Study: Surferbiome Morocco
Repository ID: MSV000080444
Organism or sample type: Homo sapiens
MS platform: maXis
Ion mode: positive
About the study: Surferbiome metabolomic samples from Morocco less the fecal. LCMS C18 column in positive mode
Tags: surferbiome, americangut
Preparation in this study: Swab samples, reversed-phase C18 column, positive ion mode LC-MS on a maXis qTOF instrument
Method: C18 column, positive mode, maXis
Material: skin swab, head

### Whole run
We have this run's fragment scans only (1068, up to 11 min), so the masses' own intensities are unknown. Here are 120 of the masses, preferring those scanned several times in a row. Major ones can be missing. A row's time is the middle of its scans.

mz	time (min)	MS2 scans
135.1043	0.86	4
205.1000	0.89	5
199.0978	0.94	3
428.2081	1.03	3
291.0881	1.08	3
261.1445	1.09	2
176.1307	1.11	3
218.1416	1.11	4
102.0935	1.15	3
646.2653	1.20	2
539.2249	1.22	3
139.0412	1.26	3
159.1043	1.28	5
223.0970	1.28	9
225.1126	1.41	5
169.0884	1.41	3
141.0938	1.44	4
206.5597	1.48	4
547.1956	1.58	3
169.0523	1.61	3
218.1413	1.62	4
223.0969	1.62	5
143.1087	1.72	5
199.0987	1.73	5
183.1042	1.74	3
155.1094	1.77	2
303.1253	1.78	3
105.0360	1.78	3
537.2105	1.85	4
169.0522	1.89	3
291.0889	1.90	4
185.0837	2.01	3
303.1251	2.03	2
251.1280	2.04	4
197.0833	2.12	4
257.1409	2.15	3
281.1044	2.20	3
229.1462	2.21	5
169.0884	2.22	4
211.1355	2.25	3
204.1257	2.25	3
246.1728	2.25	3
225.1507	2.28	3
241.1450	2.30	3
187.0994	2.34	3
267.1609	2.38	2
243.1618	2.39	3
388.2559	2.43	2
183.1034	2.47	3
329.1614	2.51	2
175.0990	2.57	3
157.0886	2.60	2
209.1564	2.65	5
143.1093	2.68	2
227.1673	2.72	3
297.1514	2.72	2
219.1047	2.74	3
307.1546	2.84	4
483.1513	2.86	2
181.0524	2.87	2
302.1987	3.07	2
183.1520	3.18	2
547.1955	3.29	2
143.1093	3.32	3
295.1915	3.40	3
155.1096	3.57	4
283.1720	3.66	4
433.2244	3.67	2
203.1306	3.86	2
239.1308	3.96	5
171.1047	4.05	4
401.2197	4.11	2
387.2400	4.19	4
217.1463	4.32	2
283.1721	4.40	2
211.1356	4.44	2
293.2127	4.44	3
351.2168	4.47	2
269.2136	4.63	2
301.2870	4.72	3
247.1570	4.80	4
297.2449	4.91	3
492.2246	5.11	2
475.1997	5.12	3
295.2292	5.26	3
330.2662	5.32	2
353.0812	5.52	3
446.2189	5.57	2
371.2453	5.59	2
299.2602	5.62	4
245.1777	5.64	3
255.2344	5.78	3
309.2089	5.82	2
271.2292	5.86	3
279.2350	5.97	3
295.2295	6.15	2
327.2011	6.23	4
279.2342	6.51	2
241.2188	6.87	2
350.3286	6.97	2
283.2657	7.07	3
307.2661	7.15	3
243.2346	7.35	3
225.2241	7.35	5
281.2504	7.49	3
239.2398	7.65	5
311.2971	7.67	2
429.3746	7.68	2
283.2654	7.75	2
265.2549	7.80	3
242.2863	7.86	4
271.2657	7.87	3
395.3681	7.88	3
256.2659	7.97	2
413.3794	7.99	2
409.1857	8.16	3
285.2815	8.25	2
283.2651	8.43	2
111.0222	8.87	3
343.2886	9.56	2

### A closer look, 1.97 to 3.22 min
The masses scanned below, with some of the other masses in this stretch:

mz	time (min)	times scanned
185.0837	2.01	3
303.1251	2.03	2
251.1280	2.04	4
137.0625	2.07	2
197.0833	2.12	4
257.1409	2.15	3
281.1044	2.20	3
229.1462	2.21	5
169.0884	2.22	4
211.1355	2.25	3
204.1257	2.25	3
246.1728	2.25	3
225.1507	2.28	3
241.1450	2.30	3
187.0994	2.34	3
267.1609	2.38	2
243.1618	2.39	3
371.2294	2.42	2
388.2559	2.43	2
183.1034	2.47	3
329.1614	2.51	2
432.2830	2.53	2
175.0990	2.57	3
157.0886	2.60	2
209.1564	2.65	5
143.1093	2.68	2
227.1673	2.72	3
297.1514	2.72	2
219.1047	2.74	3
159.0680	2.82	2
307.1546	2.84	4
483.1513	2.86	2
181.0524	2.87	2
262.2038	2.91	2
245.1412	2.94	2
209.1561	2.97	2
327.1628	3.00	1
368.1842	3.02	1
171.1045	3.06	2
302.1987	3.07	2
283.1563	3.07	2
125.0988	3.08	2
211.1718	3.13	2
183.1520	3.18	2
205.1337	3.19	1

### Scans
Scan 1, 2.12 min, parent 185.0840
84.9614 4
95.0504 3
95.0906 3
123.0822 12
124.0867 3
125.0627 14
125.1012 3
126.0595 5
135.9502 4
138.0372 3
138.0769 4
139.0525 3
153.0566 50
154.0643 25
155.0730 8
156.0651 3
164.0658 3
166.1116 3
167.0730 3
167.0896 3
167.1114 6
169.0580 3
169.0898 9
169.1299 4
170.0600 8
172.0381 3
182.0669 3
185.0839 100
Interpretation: C9H13O4+; most likely C9H12O4 as [M+H]+. No structure assigned. This scan alone may not settle the call.
Ranked candidates for C9H12O4 [M+H]+:
3,4,5-Trimethoxyphenol, COc1cc(O)cc(OC)c1OC 0.08
2,4,5-trimethoxyphenol, COc1cc(OC)c(OC)cc1O 0.07
methyl 1,4-dioxaspiro[4.4]non-8-ene-9-carboxylate, COC(=O)C1=CCCC12OCCO2 0.05
none of these 0.80
Peak formulas, by exact mass:
95.0504: C6H7O+
123.0822: C8H11O+
153.0566: C8H9O3+
155.0730: C8H11O3+
167.0730: C9H11O3+
185.0839: C9H13O4+ precursor

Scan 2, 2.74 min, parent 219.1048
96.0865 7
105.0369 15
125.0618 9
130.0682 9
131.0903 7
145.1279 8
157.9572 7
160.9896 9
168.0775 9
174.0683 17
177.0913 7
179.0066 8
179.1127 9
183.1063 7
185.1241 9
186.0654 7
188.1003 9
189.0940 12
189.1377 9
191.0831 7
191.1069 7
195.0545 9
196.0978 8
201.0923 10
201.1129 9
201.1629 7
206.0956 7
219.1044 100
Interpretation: The ion is C13H15O3+. This scan alone may not settle the call.

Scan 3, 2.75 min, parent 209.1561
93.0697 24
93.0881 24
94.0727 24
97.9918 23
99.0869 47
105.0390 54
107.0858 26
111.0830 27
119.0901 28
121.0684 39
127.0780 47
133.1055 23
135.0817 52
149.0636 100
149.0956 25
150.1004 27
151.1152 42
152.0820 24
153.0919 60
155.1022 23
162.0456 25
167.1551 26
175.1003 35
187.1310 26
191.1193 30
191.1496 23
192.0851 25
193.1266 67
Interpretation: Ion formula probably C13H21O2+. Some main peaks are unassigned, so the spectrum may be mixed.

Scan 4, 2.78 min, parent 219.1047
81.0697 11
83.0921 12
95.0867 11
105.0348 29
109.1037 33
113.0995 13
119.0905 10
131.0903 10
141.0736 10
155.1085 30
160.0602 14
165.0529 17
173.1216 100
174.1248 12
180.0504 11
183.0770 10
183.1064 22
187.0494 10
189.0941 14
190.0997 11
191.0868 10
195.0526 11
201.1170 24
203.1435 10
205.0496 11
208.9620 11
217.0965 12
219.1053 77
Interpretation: The ion is C13H15O3+. This scan alone may not settle the call. Some main peaks are unassigned, so the spectrum may be mixed.

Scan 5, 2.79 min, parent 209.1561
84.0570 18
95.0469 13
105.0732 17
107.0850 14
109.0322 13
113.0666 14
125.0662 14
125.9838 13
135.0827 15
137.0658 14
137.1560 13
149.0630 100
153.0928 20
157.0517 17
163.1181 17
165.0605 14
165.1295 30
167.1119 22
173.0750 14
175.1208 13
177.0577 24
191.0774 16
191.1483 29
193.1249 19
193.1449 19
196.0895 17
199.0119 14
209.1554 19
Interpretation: Ion formula probably C13H21O2+. Some main peaks are unassigned, so the spectrum may be mixed.

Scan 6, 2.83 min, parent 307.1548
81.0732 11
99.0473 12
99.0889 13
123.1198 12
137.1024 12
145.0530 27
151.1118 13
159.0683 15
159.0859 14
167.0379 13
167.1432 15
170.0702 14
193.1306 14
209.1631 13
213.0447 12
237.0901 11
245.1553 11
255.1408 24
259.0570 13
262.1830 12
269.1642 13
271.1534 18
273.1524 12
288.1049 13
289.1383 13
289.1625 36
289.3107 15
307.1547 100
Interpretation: Ion formula probably C17H23O5+. May be an in-source fragment. Some main peaks are unassigned, so the spectrum may be mixed.

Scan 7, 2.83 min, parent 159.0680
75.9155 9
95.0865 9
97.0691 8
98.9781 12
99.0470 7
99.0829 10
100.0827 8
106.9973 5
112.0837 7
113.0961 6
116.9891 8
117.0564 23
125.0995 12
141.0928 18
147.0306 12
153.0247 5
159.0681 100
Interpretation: Mass differences fit C2H2O to 117.0564, C2H4O2 to 99.0470. Fragments with one fitting formula: 99.0829 C6H11O+. Formula: undetermined. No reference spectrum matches.

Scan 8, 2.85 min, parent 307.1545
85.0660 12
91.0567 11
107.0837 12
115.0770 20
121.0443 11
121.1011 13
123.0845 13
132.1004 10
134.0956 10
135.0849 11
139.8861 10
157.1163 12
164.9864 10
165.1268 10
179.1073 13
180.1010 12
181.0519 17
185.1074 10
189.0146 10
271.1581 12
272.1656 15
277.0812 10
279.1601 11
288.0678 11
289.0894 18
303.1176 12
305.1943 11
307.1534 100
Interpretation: Ion formula probably C15H24NaO5+. Another ion of the same compound would help confirm this.

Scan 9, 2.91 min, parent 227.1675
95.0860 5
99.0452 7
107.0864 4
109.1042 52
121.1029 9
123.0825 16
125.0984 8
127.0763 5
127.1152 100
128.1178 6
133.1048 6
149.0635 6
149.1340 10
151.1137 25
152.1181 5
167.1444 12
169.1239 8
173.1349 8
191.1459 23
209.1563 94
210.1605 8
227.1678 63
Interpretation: C13H23O3+; most likely C13H22O3 as [M+H]+. No structure assigned.
Ranked candidates for C13H22O3 [M+H]+:
6,6-dimethyl-2,5,10-undecanetrione, CC(=O)CCCC(C)(C)C(=O)CCC(C)=O 0.19
none of these 0.81
Peak formulas, by exact mass:
95.0860: C7H11+
99.0452: C5H7O2+
107.0864: C8H11+
121.1029: C9H13+
123.0825: C8H11O+
125.0984: C8H13O+
127.0763: C7H11O2+
149.1340: C11H17+
151.1137: C10H15O+
167.1444: C11H19O+
169.1239: C10H17O2+
173.1349: C13H17+
191.1459: C13H19O+
209.1563: C13H21O2+
227.1678: C13H23O3+ precursor

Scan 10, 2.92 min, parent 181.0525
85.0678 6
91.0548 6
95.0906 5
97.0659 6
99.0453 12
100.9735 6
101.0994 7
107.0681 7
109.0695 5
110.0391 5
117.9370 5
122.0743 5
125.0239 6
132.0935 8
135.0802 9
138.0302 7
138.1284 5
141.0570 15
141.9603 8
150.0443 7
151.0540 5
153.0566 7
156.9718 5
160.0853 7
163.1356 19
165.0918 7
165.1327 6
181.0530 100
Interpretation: Ion formula probably C9H9O4+. This scan alone may not settle the call.

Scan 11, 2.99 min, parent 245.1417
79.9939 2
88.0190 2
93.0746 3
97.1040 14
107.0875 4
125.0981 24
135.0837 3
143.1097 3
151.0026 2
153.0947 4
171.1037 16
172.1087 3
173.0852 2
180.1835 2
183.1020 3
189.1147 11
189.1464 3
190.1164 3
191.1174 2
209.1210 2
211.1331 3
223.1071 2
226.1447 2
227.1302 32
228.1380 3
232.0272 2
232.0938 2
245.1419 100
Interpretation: The ion is C12H21O5+.
Peak formulas, by exact mass:
107.0875: C8H11+
125.0981: C8H13O+
171.1037: C9H15O3+
183.1020: C10H15O3+
189.1147: C9H17O4+
209.1210: C12H17O3+
227.1302: C12H19O4+
245.1419: C12H21O5+ precursor

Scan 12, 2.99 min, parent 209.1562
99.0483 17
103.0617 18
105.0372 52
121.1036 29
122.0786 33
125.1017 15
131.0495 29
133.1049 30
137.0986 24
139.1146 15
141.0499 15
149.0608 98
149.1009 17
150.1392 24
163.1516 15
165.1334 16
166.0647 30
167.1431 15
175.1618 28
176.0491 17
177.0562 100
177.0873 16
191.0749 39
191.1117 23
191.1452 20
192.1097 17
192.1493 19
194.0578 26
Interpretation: The ion is C13H21O2+. This scan alone may not settle the call. Some main peaks are unassigned, so the spectrum may be mixed.

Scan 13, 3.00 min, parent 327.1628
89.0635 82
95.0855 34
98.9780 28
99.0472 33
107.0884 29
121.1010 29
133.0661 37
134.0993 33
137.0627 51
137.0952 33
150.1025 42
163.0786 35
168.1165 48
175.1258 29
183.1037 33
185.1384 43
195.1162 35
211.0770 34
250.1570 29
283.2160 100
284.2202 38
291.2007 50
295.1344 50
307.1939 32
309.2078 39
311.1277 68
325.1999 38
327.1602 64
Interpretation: The ion is C20H23O4+. This scan alone may not settle the call. Some main peaks are unassigned, so the spectrum may be mixed.

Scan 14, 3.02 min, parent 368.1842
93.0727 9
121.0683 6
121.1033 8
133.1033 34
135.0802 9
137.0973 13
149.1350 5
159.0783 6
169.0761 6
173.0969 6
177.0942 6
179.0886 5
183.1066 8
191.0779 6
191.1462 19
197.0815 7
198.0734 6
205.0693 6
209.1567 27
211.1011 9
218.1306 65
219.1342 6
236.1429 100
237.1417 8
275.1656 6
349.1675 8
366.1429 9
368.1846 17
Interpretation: Mass differences fit C5H8O4 to 236.1429. Fragments with one fitting formula: 149.1350 C11H17+, 121.1033 C9H13+. Ranked ion formulas (unconfirmed): C17H26N3O6+, score 0.11. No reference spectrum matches.

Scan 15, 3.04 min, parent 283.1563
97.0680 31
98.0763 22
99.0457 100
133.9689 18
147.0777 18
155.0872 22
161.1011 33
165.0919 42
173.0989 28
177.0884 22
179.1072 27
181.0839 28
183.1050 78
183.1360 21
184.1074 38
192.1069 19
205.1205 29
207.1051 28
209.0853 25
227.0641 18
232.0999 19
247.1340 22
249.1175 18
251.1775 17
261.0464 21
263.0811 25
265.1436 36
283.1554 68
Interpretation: Ion formula probably C15H23O5+.

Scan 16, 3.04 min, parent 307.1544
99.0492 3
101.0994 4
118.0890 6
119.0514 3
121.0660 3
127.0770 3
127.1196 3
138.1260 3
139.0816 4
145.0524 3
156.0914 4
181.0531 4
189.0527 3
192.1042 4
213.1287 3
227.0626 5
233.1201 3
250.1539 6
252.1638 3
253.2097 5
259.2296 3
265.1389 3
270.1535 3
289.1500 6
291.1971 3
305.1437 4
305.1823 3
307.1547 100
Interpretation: The ion is C15H24NaO5+. Another ion of the same compound would help confirm this.

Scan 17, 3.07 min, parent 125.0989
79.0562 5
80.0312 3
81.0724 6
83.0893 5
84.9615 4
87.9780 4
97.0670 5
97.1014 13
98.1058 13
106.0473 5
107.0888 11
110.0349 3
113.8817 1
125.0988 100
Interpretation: Mass differences fit H2O to 107.0888, C2H4 to 97.0670, C2H2O to 83.0893, C2H6O to 79.0562. Fragments with one fitting formula: 97.0670 C6H9O+, 79.0562 C6H7+. Formula: undetermined. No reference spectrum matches.

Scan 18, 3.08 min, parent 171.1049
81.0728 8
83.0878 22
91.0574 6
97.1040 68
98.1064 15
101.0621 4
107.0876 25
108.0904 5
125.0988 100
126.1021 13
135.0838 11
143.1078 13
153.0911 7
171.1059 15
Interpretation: Mass differences fit 2 H2O to 135.0838, CH2O2 to 125.0988, CH2O2 + H2O to 107.0876, C2H2O3 to 97.1040. Fragments with one fitting formula: 125.0988 C8H13O+, 107.0876 C8H11+, 83.0878 C6H11+. Formula: undetermined. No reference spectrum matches.

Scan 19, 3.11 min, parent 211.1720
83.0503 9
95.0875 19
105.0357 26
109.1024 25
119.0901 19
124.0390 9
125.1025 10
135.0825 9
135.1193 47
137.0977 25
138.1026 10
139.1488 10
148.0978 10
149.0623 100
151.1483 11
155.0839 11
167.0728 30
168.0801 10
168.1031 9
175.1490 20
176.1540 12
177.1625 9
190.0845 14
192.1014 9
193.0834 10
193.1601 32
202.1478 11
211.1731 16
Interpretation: Ion formula probably C13H23O2+.

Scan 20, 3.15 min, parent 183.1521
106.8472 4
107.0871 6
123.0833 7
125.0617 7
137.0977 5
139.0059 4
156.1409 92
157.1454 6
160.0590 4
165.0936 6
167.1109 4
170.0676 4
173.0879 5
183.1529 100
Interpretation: C10H19N2O+; most likely C10H18N2O as [M+H]+. No structure assigned. This scan alone may not settle the call.
Peak formulas, by exact mass:
107.0871: C8H11+
137.0977: C9H13O+
156.1409: C9H18NO+
183.1529: C10H19N2O+ precursor

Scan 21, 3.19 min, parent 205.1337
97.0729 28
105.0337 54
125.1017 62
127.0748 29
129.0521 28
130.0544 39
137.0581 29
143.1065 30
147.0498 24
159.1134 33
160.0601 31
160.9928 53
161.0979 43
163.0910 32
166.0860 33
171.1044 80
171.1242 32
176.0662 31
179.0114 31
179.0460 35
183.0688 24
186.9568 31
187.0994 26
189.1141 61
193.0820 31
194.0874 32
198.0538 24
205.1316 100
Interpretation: Appears at about the same time as scan 20, and the two masses fit one molecule, C10H18N2O, as [M+H]+ there and [M+Na]+ here. The ion is then C10H18N2NaO+.

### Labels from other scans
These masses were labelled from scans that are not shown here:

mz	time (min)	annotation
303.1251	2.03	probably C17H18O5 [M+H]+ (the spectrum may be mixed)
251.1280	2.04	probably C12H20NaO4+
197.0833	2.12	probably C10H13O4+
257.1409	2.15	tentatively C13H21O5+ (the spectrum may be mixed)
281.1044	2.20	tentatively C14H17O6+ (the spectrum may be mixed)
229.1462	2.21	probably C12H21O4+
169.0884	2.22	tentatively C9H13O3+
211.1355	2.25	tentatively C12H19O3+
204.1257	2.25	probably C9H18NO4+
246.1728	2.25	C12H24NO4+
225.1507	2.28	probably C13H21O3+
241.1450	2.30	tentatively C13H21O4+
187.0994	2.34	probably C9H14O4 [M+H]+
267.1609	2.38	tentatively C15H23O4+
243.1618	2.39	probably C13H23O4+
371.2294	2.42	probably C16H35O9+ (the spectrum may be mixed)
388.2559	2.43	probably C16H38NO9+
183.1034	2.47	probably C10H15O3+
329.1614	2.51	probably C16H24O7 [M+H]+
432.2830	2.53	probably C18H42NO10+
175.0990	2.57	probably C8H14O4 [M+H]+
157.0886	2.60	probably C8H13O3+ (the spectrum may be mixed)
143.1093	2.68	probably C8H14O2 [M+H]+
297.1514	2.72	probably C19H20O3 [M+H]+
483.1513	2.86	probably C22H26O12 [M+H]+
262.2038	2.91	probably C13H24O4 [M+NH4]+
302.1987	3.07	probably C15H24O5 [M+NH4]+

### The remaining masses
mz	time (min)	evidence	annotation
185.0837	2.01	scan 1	probably C9H12O4 [M+H]+
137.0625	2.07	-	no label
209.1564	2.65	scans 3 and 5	tentatively C13H21O2+ (the spectrum may be mixed)
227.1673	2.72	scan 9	probably C13H22O3 [M+H]+
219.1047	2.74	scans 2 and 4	probably C13H15O3+
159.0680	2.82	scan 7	no label
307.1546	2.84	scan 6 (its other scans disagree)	tentatively C17H23O5+ (the spectrum may be mixed)
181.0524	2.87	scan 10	tentatively C9H9O4+
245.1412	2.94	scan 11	C12H21O5+
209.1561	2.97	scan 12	probably C13H21O2+ (the spectrum may be mixed)
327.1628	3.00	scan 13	probably C20H23O4+ (the spectrum may be mixed)
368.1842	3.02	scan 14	no label
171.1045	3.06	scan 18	no label
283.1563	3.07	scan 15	tentatively C15H23O5+
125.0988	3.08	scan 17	no label
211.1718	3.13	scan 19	tentatively C13H23O2+
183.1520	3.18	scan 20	probably C10H18N2O [M+H]+
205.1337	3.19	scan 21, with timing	probably [M+Na]+ of the molecule that gives 183.1520 (C10H18N2O)

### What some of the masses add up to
- At 3.18 min, 2 masses probably come from one molecule, C10H18N2O: 183.1520 [M+H]+ and 205.1337 [M+Na]+.